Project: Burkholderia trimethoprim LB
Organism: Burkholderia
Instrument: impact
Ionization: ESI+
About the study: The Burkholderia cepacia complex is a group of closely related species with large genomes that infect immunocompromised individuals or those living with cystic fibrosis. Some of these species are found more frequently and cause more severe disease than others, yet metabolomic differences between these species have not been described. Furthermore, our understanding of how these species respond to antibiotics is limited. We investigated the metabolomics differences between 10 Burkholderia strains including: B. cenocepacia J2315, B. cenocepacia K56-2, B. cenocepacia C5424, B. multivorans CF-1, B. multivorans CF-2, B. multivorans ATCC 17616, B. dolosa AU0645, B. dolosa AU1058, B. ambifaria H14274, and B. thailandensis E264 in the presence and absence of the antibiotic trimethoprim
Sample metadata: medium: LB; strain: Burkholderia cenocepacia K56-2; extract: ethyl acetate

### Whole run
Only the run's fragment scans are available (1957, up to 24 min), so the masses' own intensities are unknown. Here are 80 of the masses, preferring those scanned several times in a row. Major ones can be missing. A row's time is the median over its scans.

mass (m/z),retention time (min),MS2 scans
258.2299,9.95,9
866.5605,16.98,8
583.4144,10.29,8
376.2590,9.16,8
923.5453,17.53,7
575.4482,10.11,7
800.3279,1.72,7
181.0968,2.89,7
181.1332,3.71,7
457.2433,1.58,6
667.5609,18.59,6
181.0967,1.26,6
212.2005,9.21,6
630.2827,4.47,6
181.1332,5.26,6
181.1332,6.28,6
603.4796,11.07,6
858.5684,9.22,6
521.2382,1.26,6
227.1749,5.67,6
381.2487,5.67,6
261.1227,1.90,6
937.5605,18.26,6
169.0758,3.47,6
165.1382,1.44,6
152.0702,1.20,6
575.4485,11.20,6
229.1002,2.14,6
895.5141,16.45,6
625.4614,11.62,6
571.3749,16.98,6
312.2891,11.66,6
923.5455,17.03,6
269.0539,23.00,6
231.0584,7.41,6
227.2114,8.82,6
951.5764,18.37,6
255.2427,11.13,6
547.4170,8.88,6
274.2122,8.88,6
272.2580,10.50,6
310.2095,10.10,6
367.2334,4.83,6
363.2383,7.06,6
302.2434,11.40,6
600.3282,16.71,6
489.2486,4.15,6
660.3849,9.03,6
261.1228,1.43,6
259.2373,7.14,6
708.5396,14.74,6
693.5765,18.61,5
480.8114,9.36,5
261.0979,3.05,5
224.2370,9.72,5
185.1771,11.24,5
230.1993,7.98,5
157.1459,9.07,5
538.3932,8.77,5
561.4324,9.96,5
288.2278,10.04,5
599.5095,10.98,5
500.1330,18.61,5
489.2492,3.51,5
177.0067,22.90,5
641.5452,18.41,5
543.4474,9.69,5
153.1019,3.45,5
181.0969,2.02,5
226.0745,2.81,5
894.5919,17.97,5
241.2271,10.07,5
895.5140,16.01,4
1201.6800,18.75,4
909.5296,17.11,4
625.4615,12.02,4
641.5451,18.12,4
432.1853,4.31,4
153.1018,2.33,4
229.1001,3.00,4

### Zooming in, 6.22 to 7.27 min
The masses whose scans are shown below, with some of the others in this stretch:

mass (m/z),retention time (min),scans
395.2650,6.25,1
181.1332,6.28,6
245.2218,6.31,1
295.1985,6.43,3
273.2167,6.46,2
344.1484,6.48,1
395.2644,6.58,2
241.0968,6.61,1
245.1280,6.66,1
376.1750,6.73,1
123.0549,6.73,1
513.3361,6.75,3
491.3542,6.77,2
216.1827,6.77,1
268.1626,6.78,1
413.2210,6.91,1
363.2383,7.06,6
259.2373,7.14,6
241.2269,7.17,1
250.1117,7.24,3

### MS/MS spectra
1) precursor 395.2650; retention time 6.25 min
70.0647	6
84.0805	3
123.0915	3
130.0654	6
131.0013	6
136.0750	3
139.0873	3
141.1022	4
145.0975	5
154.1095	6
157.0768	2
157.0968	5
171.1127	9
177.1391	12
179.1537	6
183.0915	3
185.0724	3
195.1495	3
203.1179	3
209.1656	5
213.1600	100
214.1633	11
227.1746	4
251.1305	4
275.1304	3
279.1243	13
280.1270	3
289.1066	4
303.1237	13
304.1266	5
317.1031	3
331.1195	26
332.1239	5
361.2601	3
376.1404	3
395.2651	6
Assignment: Ranked ion formulas (unconfirmed): C20H35N4O4+, score 0.13. Fragments with one fitting formula: 171.1127 C8H15N2O2+, 145.0975 C6H13N2O2+, 130.0654 C9H8N+, 70.0647 C4H8N+.

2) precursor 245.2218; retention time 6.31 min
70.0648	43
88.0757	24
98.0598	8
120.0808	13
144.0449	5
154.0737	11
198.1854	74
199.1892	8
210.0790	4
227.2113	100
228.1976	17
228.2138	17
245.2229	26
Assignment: Ion formula probably C13H29N2O2+.
Assigned peaks: m/z 245.2229 C13H29N2O2+ (precursor); m/z 227.2113 C13H27N2O+ (loss of H2O); m/z 198.1854 C12H24NO+ (loss of CH5NO); m/z 120.0808 C8H10N+; m/z 98.0598 C5H8NO+; m/z 88.0757 C4H10NO+; m/z 70.0648 C4H8N+

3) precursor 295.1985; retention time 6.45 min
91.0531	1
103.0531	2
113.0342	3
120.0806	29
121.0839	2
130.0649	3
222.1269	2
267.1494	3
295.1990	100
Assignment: Ion C14H28N2NaO3+, likely [M+Na]+ of C14H28N2O3; structure open. This ion alone may not settle the call.
Assigned peaks: m/z 295.1990 C14H28N2NaO3+ (precursor); m/z 130.0649 C9H8N+; m/z 120.0806 C8H10N+; m/z 113.0342 C4H5N2O2+

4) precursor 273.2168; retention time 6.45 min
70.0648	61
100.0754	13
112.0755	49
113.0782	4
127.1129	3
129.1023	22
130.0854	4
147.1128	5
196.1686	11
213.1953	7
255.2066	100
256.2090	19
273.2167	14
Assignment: Comes out with scan 3, and together they fit one molecule, C14H28N2O3, as [M+Na]+ there and [M+H]+ here. That would make the ion C14H29N2O3+.
Assigned peaks: m/z 273.2167 C14H29N2O3+ (precursor); m/z 255.2066 C14H27N2O2+ (loss of H2O); m/z 213.1953 C12H25N2O+ (loss of C2H4O2); m/z 196.1686 C12H22NO+ (loss of C2H7NO2); m/z 147.1128 C6H15N2O2+; m/z 129.1023 C6H13N2O+; m/z 112.0755 C6H10NO+; m/z 100.0754 C5H10NO+; m/z 70.0648 C4H8N+

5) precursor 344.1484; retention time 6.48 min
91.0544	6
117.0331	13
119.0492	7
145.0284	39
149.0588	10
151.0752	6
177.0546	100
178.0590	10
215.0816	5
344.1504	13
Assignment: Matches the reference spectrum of n-feruloyl-3-methoxytyramine. Formula C19H21NO5, ion [M+H]+, structure COc1cc(C=CC(O)=NCCc2ccc(O)c(OC)c2)ccc1O. Class: Phenylpropanoids and polyketides / Cinnamic acids and derivatives.
Assigned peaks: m/z 344.1504 C19H22NO5+ (precursor); m/z 177.0546 C10H9O3+; m/z 151.0752 C9H11O2+; m/z 149.0588 C9H9O2+; m/z 145.0284 C9H5O2+; m/z 119.0492 C8H7O+; m/z 117.0331 C8H5O+

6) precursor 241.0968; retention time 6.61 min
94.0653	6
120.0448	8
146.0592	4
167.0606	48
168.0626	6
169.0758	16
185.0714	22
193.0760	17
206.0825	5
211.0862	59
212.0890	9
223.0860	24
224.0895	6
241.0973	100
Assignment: Ion C14H13N2O2+, likely [M+H]+ of C14H12N2O2; structure open.
Candidates for C14H12N2O2 [M+H]+, with the chance of each: 3-hydroxy-1-(9H-pyrido[3,4-b]indol-1-yl)propan-1-one, O=C(CCO)c1nccc2c1[nH]c1ccccc12 (in silico) 0.19; not listed 0.81
Assigned peaks: m/z 241.0973 C14H13N2O2+ (precursor); m/z 223.0860 C14H11N2O+ (loss of H2O); m/z 211.0862 C13H11N2O+ (loss of CH2O); m/z 193.0760 C13H9N2+ (loss of CH4O2); m/z 185.0714 C11H9N2O+ (loss of C3H4O); m/z 169.0758 C11H9N2+ (loss of C3H4O2); m/z 167.0606 C11H7N2+ (loss of C3H6O2); m/z 146.0592 C9H8NO+ (loss of C5H5NO); m/z 120.0448 C7H6NO+; m/z 94.0653 C6H8N+

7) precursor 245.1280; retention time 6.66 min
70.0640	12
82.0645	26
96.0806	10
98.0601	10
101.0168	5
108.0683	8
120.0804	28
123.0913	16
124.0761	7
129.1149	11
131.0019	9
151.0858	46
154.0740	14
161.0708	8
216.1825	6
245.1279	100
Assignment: Composition C14H17N2O2+; not identified further. Class: Carboxylic acids and derivatives.
Candidates for C14H16N2O2 [M+H]+, with the chance of each: cyclo(L-Phe-D-Pro), O=C1NC(Cc2ccccc2)C(=O)N2CCCC12 0.44; not listed 0.56
Assigned peaks: m/z 245.1279 C14H17N2O2+ (precursor); m/z 161.0708 C9H9N2O+ (loss of C5H8O); m/z 154.0740 C7H10N2O2+•; m/z 151.0858 C8H11N2O+ (loss of C6H6O); m/z 124.0761 C7H10NO+; m/z 123.0913 C7H11N2+; m/z 120.0804 C8H10N+; m/z 108.0683 C6H8N2+•; m/z 98.0601 C5H8NO+; m/z 96.0806 C6H10N+; m/z 82.0645 C5H8N+

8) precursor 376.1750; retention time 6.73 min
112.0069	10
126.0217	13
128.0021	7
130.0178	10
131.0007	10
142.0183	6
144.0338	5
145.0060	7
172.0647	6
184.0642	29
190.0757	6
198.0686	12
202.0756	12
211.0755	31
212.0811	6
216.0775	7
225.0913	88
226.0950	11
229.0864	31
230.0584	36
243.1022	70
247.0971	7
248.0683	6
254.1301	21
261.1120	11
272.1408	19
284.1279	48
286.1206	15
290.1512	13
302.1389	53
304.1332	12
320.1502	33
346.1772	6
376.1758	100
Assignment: Ion formula probably C20H26NO6+.
Assigned peaks: m/z 376.1758 C20H26NO6+ (precursor); m/z 320.1502 C17H22NO5+ (loss of C3H4O); m/z 304.1332 C20H18NO2+; m/z 302.1389 C17H20NO4+ (loss of C3H6O2); m/z 290.1512 C17H22O4+•; m/z 286.1206 C17H18O4+•; m/z 284.1279 C17H18NO3+ (loss of C3H8O3); m/z 272.1408 C17H20O3+•; m/z 261.1120 C15H17O4+; m/z 254.1301 C17H18O2+•; m/z 247.0971 C14H15O4+; m/z 243.1022 C15H15O3+; m/z 229.0864 C14H13O3+; m/z 225.0913 C15H13O2+; m/z 211.0755 C14H11O2+

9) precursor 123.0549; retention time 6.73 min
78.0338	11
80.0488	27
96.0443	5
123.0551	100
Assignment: [M+H]+ of C6H6N2O; probably Nicotinamide, NC(=O)c1cccnc1 or a near isomer. Class: Pyridines and derivatives.
Candidates for C6H6N2O [M+H]+, with the chance of each: Nicotinamide, NC(=O)c1cccnc1 0.45; not listed 0.55
Assigned peaks: m/z 123.0551 C6H7N2O+ (precursor); m/z 96.0443 C5H6NO+ (loss of HCN); m/z 80.0488 C5H6N+ (loss of HNCO); m/z 78.0338 C5H4N+ (loss of CH3NO)

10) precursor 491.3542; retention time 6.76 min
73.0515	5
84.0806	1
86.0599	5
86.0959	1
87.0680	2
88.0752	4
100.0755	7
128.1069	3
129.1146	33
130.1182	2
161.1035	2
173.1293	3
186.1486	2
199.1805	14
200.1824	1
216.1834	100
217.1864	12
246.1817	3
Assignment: Fragments with one fitting formula: 100.0755 C5H10NO+, 86.0599 C4H8NO+.

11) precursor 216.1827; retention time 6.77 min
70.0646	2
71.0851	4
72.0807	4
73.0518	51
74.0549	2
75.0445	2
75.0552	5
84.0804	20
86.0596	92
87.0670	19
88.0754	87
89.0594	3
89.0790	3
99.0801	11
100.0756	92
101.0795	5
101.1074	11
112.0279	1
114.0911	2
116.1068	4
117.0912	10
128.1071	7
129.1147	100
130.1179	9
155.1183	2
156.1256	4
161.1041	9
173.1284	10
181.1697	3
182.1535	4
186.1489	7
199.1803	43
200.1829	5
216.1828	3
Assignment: Fragments with one fitting formula: 173.1284 C8H17N2O2+, 101.1074 C5H13N2+, 75.0552 C2H7N2O+.

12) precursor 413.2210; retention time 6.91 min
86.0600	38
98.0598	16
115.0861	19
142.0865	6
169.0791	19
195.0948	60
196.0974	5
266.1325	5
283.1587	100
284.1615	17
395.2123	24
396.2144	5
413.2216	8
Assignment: Ranked ion formulas (unconfirmed): C19H33N4O4S+, score 0.29. Fragments with one fitting formula: 142.0865 C7H12NO2+, 115.0861 C5H11N2O+, 98.0598 C5H8NO+, 86.0600 C4H8NO+.

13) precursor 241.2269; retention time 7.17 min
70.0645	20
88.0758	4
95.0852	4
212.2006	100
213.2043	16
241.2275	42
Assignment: Ion C14H29N2O+, likely [M+H]+ of C14H28N2O; structure open.
Candidates for C14H28N2O [M+H]+, with the chance of each: N-decylazetidine-3-carboxamide, CCCCCCCCCCNC(=O)C1CNC1 0.07; N-(3-aminopropylidene)undecanamide, CCCCCCCCCCC(=O)N=CCCN 0.04; not listed 0.89
Assigned peaks: m/z 241.2275 C14H29N2O+ (precursor); m/z 212.2006 C13H26NO+ (loss of CH3N); m/z 95.0852 C7H11+; m/z 88.0758 C4H10NO+; m/z 70.0645 C4H8N+

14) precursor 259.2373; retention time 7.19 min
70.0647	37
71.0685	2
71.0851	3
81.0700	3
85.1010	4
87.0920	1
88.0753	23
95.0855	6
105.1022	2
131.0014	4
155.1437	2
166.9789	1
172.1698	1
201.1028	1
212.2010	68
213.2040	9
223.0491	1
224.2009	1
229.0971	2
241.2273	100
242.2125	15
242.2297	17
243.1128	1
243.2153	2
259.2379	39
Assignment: Ion C14H31N2O2+, likely [M+H]+ of C14H30N2O2; structure open.
Assigned peaks: m/z 259.2379 C14H31N2O2+ (precursor); m/z 241.2273 C14H29N2O+ (loss of H2O); m/z 212.2010 C13H26NO+ (loss of CH5NO); m/z 95.0855 C7H11+; m/z 88.0753 C4H10NO+; m/z 85.1010 C6H13+; m/z 70.0647 C4H8N+

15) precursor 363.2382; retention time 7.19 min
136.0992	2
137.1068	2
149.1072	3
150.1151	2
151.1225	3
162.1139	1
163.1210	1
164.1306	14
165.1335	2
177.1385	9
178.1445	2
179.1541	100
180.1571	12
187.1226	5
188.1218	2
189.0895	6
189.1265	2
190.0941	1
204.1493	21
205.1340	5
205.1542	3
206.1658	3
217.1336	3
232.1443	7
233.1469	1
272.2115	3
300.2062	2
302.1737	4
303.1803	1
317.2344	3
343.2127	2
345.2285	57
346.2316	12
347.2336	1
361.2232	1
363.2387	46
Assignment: Ion formula probably C19H31N4O3+.
Assigned peaks: m/z 363.2387 C19H31N4O3+ (precursor); m/z 345.2285 C19H29N4O2+ (loss of H2O); m/z 232.1443 C13H18N3O+; m/z 205.1340 C12H17N2O+; m/z 204.1493 C12H18N3+; m/z 187.1226 C12H15N2+; m/z 179.1541 C11H19N2+; m/z 177.1385 C11H17N2+; m/z 164.1306 C10H16N2+•

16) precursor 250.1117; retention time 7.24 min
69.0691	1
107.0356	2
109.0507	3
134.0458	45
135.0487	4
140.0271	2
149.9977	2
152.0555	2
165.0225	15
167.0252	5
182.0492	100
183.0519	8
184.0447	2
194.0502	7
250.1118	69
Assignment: Ion C11H16N5S+, likely [M+H]+ of C11H15N5S; structure open.
Candidates for C11H15N5S [M+H]+, with the chance of each: N-(3-methylbut-2-enyl)-2-methylsulfanyl-7H-purin-6-amine, CSc1nc(NCC=C(C)C)c2[nH]cnc2n1 0.34; not listed 0.66
Assigned peaks: m/z 250.1118 C11H16N5S+ (precursor); m/z 194.0502 C7H8N5S+ (loss of C4H8); m/z 182.0492 C6H8N5S+ (loss of C5H8); m/z 165.0225 C6H5N4S+ (loss of C5H11N); m/z 134.0458 C5H4N5+

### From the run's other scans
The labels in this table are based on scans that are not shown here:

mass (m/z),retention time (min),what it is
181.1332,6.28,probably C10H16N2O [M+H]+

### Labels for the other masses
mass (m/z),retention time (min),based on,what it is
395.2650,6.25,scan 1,unknown
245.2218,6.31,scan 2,tentatively C13H29N2O2+
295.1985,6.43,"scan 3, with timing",probably [M+Na]+ of the molecule that gives 273.2167 (C14H28N2O3)
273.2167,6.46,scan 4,probably C14H28N2O3 [M+H]+
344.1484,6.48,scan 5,"putatively n-feruloyl-3-methoxytyramine, C19H21NO5 [M+H]+"
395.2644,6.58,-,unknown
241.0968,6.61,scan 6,probably C14H12N2O2 [M+H]+
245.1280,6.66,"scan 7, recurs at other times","C14H17N2O2+ (perhaps background, or a peak's tail)"
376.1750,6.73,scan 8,tentatively C20H26NO6+
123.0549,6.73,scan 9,"likely Nicotinamide or an isomer, C6H6N2O [M+H]+"
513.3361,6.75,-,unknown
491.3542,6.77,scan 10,unknown
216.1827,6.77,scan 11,unknown
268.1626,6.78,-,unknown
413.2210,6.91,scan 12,unknown
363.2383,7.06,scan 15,tentatively C19H31N4O3+
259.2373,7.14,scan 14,probably C14H30N2O2 [M+H]+
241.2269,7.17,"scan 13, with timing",probably [M+H-H2O]+ of the molecule that gives 259.2373 (C14H30N2O2)
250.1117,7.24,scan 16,probably C11H15N5S [M+H]+

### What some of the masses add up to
- At 6.46 min, 2 masses probably come from one molecule, C14H28N2O3: 273.2167 [M+H]+ and 295.1985 [M+Na]+.
- At 7.14 min, 2 masses probably come from one molecule, C14H30N2O2: 259.2373 [M+H]+ and 241.2269 [M+H-H2O]+.